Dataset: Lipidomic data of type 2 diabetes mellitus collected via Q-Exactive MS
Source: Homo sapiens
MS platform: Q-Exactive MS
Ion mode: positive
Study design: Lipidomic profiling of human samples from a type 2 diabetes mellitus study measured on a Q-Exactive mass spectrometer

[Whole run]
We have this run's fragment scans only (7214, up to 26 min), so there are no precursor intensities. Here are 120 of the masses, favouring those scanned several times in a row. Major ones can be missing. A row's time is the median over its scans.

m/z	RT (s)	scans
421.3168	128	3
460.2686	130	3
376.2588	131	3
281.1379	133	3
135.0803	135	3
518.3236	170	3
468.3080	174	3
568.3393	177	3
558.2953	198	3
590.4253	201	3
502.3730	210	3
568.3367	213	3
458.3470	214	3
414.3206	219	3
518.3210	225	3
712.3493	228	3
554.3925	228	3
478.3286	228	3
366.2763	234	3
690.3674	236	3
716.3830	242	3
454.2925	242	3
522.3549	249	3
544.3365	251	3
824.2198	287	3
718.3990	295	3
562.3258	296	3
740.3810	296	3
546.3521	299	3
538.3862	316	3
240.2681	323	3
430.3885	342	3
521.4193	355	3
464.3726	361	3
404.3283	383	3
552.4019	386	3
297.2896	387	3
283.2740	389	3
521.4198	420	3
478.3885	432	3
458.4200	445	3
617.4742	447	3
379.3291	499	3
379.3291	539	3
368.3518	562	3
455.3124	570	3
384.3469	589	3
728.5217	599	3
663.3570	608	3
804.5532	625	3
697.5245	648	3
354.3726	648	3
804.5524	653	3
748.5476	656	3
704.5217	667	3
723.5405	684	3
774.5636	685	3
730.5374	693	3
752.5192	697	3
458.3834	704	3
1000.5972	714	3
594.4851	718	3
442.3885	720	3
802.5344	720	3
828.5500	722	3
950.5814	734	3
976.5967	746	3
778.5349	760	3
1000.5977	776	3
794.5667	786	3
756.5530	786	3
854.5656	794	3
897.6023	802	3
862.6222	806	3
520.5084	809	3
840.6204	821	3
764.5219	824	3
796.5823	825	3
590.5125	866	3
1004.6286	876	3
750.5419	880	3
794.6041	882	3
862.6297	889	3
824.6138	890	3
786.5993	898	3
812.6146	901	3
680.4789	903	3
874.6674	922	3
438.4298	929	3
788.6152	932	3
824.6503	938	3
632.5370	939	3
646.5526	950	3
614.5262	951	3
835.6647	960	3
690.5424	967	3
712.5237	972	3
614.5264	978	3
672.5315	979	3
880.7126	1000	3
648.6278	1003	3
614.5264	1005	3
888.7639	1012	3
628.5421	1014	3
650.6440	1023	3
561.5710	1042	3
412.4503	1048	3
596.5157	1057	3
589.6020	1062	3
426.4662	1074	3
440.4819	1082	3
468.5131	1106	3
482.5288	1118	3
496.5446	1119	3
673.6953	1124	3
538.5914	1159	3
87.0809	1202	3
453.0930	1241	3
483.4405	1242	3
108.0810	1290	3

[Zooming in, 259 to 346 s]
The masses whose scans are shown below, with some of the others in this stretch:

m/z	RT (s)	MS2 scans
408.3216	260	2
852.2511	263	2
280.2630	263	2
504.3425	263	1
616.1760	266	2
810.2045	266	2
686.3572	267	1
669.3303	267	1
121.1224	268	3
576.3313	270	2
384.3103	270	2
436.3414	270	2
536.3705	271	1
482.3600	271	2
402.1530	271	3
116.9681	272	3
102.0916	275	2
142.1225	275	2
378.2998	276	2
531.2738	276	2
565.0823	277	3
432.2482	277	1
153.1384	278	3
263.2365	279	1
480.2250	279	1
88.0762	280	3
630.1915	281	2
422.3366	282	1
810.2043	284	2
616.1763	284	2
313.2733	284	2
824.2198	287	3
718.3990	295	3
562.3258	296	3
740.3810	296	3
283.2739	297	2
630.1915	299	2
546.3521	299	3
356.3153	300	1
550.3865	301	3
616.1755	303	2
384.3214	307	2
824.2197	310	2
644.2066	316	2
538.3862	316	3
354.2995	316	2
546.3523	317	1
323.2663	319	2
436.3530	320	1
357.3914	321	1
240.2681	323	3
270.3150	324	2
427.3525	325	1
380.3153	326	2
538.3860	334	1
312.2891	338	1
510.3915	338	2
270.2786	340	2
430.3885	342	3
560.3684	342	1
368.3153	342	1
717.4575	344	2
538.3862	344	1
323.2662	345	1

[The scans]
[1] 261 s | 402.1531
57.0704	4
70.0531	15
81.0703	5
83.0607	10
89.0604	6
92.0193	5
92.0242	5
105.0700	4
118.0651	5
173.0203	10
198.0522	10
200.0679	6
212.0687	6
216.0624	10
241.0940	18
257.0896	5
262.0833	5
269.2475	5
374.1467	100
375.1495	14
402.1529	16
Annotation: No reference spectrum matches. No formula scored well. Low-mass fragments fit 89.0604 C4H9O2+, 83.0607 C4H7N2+.

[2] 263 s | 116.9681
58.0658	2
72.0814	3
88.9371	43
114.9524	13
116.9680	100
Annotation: Reads as inorganic or metal-containing ion. Estimated probability 0.80.

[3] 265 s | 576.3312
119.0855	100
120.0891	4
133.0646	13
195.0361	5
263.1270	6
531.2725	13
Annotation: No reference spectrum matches. No formula scored well. Low-mass fragments fit 133.0646 C9H9O+, 119.0855 C9H11+.

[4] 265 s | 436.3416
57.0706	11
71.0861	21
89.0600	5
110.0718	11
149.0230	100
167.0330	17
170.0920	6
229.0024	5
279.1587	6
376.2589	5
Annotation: Ion C26H46NO4+, likely [M+NH4]+ of C26H42O4; structure open. Estimated probability 0.89. Class: Benzene and substituted derivatives.
Assigned peaks:
  279.1587: C16H23O4+
  149.0230: C8H5O3+
  71.0861: C5H11+
  57.0706: C4H9+
Possible structures for C26H42O4 [M+NH4]+ (probability):
  Dinonyl phthalate, CCCCCCCCCOC(=O)c1ccccc1C(=O)OCCCCCCCCC (0.11)
  Octyl decyl phthalate, CCCCCCCCCCOC(=O)c1ccccc1C(=O)OCCCCCCCC (0.05)
  1-O-heptyl 2-O-undecyl benzene-1,2-dicarboxylate, CCCCCCCCCCCOC(=O)c1ccccc1C(=O)OCCCCCCC (0.04)
  bis(2-ethylheptyl) benzene-1,2-dicarboxylate, CCCCCC(CC)COC(=O)c1ccccc1C(=O)OCC(CC)CCCCC (0.03)
  other (0.77)

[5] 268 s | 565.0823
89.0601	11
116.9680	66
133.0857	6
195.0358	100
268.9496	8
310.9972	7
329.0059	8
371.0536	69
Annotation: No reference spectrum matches. No formula scored well. Low-mass fragments fit 133.0857 C6H13O3+, 89.0601 C4H9O2+.

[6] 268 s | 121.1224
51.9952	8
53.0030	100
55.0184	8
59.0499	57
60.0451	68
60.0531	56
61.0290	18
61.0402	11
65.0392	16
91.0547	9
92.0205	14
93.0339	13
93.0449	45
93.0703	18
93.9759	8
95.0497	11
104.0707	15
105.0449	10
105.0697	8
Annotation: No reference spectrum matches. No formula scored well.

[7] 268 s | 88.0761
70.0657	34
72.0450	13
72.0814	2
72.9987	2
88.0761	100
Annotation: Ion C4H10NO+, likely [M+H]+ of C4H9NO; structure open. Estimated probability 0.83.
Assigned peaks:
  88.0761: C4H10NO+ (precursor)
  72.0450: C3H6NO+ loss of CH4
  70.0657: C4H8N+ loss of H2O

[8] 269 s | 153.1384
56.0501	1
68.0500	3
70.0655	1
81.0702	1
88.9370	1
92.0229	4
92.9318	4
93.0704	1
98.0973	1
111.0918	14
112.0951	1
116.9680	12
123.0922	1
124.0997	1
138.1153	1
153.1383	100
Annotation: Composition C9H17N2+; not identified further.

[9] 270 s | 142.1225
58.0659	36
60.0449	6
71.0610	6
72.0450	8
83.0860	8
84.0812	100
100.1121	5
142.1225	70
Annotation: Ion C8H16NO+, likely [M+H]+ of C8H15NO; structure open. Estimated probability 0.72.
Assigned peaks:
  142.1225: C8H16NO+ (precursor)
  100.1121: C6H14N+ loss of C2H2O
  84.0812: C5H10N+ loss of C3H6O
  83.0860: C6H11+ loss of C2H5NO
  72.0450: C3H6NO+ loss of C5H10
  60.0449: C2H6NO+ loss of C6H10
  58.0659: C3H8N+ loss of C5H8O

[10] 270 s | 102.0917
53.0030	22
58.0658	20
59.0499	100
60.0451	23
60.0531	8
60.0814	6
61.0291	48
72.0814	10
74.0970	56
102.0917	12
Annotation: Tentative composition C5H12NO+. Possibly formed in the source. Estimated probability 0.90.
Assigned peaks:
  102.0917: C5H12NO+ (precursor)
  74.0970: C4H12N+ loss of CO
  72.0814: C4H10N+ loss of CH2O
  60.0814: C3H10N+ loss of C2H2O
  60.0451: C2H6NO+ loss of C3H6
  59.0499: C3H7O+ loss of C2H5N
  58.0658: C3H8N+ loss of C2H4O

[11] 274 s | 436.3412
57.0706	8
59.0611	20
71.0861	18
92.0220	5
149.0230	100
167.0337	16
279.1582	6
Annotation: Ion C26H46NO4+, likely [M+NH4]+ of C26H42O4; structure open. Estimated probability 0.84. Class: Benzene and substituted derivatives.
Assigned peaks:
  167.0337: C8H7O4+
  149.0230: C8H5O3+
  71.0861: C5H11+
  57.0706: C4H9+

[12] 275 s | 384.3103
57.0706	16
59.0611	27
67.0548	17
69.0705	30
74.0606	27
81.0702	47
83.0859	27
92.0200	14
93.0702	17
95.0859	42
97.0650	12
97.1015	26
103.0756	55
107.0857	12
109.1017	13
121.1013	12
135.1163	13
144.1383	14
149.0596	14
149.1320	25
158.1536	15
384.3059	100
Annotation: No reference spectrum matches. Candidate ion formulas, none certain: C22H42NO4+ 0.72. The first would be C22H41NO4 as [M+H]+. Assuming C22H42NO4+: fragment formulas: 158.1536 C9H20NO+, 149.1320 C11H17+, 149.0596 C9H9O2+, 144.1383 C8H18NO+, 135.1163 C10H15+, 121.1013 C9H13+, 109.1017 C8H13+, 107.0857 C8H11+, 103.0756 C5H11O2+, 97.1015 C7H13+, 97.0650 C6H9O+, 95.0859 C7H11+, 93.0702 C7H9+, 83.0859 C6H11+, 81.0702 C6H9+, 74.0606 C3H8NO+, 69.0705 C5H9+, 67.0548 C5H7+, 57.0706 C4H9+.

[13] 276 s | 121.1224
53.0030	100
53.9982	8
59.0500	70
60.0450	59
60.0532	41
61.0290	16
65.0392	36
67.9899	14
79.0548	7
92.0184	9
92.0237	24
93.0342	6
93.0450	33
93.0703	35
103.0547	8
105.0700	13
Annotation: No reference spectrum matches. No formula scored well.

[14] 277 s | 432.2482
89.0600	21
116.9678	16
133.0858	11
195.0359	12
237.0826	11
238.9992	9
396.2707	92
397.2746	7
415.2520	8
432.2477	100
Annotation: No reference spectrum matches. No formula scored well. Low-mass fragments fit 133.0858 C6H13O3+, 89.0600 C4H9O2+. Often a marker: 89.0600 (polyethylene glycol unit); isomers are possible.

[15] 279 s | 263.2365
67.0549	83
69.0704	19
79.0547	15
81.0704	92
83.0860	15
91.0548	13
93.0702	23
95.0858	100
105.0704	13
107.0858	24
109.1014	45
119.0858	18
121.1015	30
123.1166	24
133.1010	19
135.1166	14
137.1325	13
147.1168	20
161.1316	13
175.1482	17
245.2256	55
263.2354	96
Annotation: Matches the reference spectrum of 2,4,6-Tri-tert-butylphenol. Formula C18H30O, ion [M+H]+, structure CC(C)(C)c1cc(C(C)(C)C)c(O)c(C(C)(C)C)c1.
Assigned peaks:
  263.2354: C18H31O+ (precursor)
  175.1482: C13H19+ loss of C5H12O
  147.1168: C11H15+
  135.1166: C10H15+
  133.1010: C10H13+
  123.1166: C9H15+
  121.1015: C9H13+
  119.0858: C9H11+
  109.1014: C8H13+
  107.0858: C8H11+
  105.0704: C8H9+
  95.0858: C7H11+
  93.0702: C7H9+
  91.0548: C7H7+
  83.0860: C6H11+
  81.0704: C6H9+
  79.0547: C6H7+
  69.0704: C5H9+
  67.0549: C5H7+

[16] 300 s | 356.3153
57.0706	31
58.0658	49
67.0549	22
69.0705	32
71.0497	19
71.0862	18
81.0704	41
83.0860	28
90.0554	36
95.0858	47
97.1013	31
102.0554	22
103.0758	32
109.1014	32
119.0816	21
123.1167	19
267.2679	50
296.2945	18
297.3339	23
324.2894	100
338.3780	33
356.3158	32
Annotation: Ion C21H42NO3+, likely [M+H]+ of C21H41NO3; structure open. Estimated probability 0.92. Class: Carboxylic acids and derivatives.
Assigned peaks:
  356.3158: C21H42NO3+ (precursor)
  324.2894: C20H38NO2+ loss of CH4O
  296.2945: C19H38NO+ loss of C2H4O2
  267.2679: C18H35O+ loss of C3H7NO2
  123.1167: C9H15+
  109.1014: C8H13+
  103.0758: C5H11O2+
  102.0554: C4H8NO2+
  97.1013: C7H13+
  95.0858: C7H11+
  90.0554: C3H8NO2+
  83.0860: C6H11+
  81.0704: C6H9+
  71.0862: C5H11+
  71.0497: C4H7O+
  69.0705: C5H9+
  67.0549: C5H7+
  58.0658: C3H8N+
  57.0706: C4H9+

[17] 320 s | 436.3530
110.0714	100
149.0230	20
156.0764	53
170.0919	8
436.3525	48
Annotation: [M+H]+, C25H45N3O3, CCCCCCCCCCCCCCCCCCC(=O)NC(Cc1ncc[nH]1)C(=O)O, His-C19:0 [level 2] Chain, branch and double-bond positions are not determined.
Assigned peaks:
  436.3525: C25H46N3O3+ (precursor)
  156.0764: C6H10N3O2+
  110.0714: C5H8N3+

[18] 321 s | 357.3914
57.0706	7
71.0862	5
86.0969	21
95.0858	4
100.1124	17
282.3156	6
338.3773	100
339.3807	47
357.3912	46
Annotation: Composition C23H50NO+; not identified further. The selected precursor is its M+1 isotope peak.

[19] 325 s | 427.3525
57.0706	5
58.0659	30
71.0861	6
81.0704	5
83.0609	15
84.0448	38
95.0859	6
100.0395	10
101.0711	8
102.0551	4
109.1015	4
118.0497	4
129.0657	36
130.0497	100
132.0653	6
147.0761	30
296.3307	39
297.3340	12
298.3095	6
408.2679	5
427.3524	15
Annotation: Ion C24H47N2O4+, likely [M+H]+ of C24H46N2O4; structure open. Estimated probability 0.97. Class: Carboxylic acids and derivatives.
Assigned peaks:
  427.3524: C24H47N2O4+ (precursor)
  296.3307: C20H42N+
  147.0761: C5H11N2O3+
  132.0653: C5H10NO3+
  130.0497: C5H8NO3+
  129.0657: C5H9N2O2+
  118.0497: C4H8NO3+
  109.1015: C8H13+
  102.0551: C4H8NO2+
  101.0711: C4H9N2O+
  100.0395: C4H6NO2+
  95.0859: C7H11+
  84.0448: C4H6NO+
  83.0609: C4H7N2+
  81.0704: C6H9+
  71.0861: C5H11+
  58.0659: C3H8N+
  57.0706: C4H9+

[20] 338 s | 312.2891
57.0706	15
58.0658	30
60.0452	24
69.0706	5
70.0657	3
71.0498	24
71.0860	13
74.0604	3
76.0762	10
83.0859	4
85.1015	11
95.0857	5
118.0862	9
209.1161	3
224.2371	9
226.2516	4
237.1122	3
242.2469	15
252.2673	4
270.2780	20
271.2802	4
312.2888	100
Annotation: Composition C19H38NO2+; not identified further. Estimated probability 0.98.
Assigned peaks:
  312.2888: C19H38NO2+ (precursor)
  224.2371: C15H30N+ loss of C4H8O2
  118.0862: C5H12NO2+
  95.0857: C7H11+
  85.1015: C6H13+
  83.0859: C6H11+
  76.0762: C3H10NO+
  74.0604: C3H8NO+
  71.0860: C5H11+
  71.0498: C4H7O+
  70.0657: C4H8N+
  69.0706: C5H9+
  60.0452: C2H6NO+
  58.0658: C3H8N+
  57.0706: C4H9+

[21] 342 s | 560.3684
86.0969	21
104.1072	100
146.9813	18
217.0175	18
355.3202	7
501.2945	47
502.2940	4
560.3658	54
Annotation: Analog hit: LPC 20:0 | [M+Na]+ | delta -14.0157 | -CH2. Formula C27H56NO7P, [M+Na]+. Probably one CH2 fewer (demethylated form or lower homolog); the site is not known.
Assigned peaks:
  560.3658: C27H56NNaO7P+ (precursor)
  501.2945: C24H47NaO7P+ loss of C3H9N
  355.3202: C22H43O3+
  146.9813: C2H5NaO4P+
  104.1072: C5H14NO+
  86.0969: C5H12N+

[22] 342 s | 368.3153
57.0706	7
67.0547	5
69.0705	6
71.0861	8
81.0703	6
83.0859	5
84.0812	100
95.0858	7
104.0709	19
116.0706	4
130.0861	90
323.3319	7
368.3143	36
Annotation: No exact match. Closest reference: Leu-C16:0, CCCCCCCCCCCCCCCC(=O)NC(CC(C)C)C(=O)O ([M+H]+ 370.3316), shifted by -2.0157 (-H2). Likely C22H41NO3, observed as [M+H]+. The formula is firmer than the structure.
Assigned peaks:
  368.3143: C22H42NO3+ (precursor)
  130.0861: C6H12NO2+
  95.0858: C7H11+
  84.0812: C5H10N+
  83.0859: C6H11+
  81.0703: C6H9+
  71.0861: C5H11+
  69.0705: C5H9+
  67.0547: C5H7+
  57.0706: C4H9+

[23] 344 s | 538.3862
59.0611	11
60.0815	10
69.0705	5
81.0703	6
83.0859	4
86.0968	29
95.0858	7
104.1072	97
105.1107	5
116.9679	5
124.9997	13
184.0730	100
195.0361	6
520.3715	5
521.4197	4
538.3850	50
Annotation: Comes out with scan 21, and together they fit one molecule, C27H56NO7P, as [M+Na]+ there and [M+H]+ here. Lipid: LPC 19:0 (C27H56NO7P, [M+H]+).
Assigned peaks:
  538.3850: C27H57NO7P+ (precursor)
  184.0730: C5H15NO4P+
  124.9997: C2H6O4P+
  104.1072: C5H14NO+
  95.0858: C7H11+
  86.0968: C5H12N+
  83.0859: C6H11+
  81.0703: C6H9+
  69.0705: C5H9+
  60.0815: C3H10N+

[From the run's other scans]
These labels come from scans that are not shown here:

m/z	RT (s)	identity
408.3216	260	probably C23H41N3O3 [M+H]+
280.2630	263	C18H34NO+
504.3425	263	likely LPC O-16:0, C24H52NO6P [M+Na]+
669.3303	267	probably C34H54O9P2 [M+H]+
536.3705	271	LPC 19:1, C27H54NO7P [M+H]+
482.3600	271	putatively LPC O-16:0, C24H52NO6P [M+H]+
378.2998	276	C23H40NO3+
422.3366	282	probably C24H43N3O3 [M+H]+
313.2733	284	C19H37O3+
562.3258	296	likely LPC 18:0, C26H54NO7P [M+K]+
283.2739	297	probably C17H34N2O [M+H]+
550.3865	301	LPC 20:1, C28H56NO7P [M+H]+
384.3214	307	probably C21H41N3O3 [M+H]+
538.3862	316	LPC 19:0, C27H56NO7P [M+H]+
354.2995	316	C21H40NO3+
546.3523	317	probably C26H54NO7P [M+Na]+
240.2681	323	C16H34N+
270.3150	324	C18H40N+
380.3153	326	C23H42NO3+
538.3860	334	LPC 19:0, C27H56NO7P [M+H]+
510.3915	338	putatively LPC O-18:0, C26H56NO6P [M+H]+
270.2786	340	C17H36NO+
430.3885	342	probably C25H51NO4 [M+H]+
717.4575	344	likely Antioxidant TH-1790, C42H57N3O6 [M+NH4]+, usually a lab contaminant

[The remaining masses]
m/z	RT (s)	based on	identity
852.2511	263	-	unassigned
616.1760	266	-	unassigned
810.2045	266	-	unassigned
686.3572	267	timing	probably [M+NH4]+ of the molecule that gives 669.3303 (C34H54O9P2)
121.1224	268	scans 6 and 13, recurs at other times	unassigned (perhaps background, or a peak's tail)
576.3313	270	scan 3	unassigned
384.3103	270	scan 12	unassigned
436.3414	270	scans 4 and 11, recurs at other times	probably C26H42O4 [M+NH4]+ (perhaps background, or a peak's tail)
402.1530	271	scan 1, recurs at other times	unassigned (perhaps background, or a peak's tail)
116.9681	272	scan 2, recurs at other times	probably an inorganic or metal-containing ion (perhaps background, or a peak's tail)
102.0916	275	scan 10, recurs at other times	tentatively C5H12NO+ (perhaps background, or a peak's tail)
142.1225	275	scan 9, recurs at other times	probably C8H15NO [M+H]+ (perhaps background, or a peak's tail)
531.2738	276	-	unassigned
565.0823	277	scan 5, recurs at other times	unassigned (perhaps background, or a peak's tail)
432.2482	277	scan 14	unassigned
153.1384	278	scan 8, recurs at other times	probably C9H17N2+ (perhaps background, or a peak's tail)
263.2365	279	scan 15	putatively 2,4,6-Tri-tert-butylphenol, C18H30O [M+H]+, usually a lab contaminant
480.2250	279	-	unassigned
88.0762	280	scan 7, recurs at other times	probably C4H9NO [M+H]+ (perhaps background, or a peak's tail)
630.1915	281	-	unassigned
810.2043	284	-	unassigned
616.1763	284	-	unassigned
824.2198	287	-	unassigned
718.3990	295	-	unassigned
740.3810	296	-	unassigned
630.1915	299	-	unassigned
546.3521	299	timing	probably [M+Na]+ of the molecule that gives 562.3258 (likely LPC 18:0)
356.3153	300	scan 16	probably C21H41NO3 [M+H]+
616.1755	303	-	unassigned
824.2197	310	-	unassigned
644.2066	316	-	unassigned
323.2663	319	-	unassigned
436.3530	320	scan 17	putatively His-C19:0 or an isomer, C25H45N3O3 [M+H]+
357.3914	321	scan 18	perhaps an isotope peak of C23H50NO+
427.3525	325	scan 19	probably C24H46N2O4 [M+H]+
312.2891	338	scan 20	C19H38NO2+
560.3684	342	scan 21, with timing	probably [M+Na]+ of the molecule that gives 538.3862 (LPC 19:0)
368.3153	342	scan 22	probably C22H41NO3 [M+H]+
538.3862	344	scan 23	LPC 19:0, C27H56NO7P [M+H]+
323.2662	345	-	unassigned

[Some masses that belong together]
- At 267 s, 2 masses probably come from one molecule, C34H54O9P2: 669.3303 [M+H]+ and 686.3572 [M+NH4]+.
- At 296 s, 2 masses probably come from one molecule, likely LPC 18:0 (C26H54NO7P): 562.3258 [M+K]+ and 546.3521 [M+Na]+.
- At 344 s, 2 masses probably come from one molecule, LPC 19:0 (C27H56NO7P): 538.3862 [M+H]+ and 560.3684 [M+Na]+.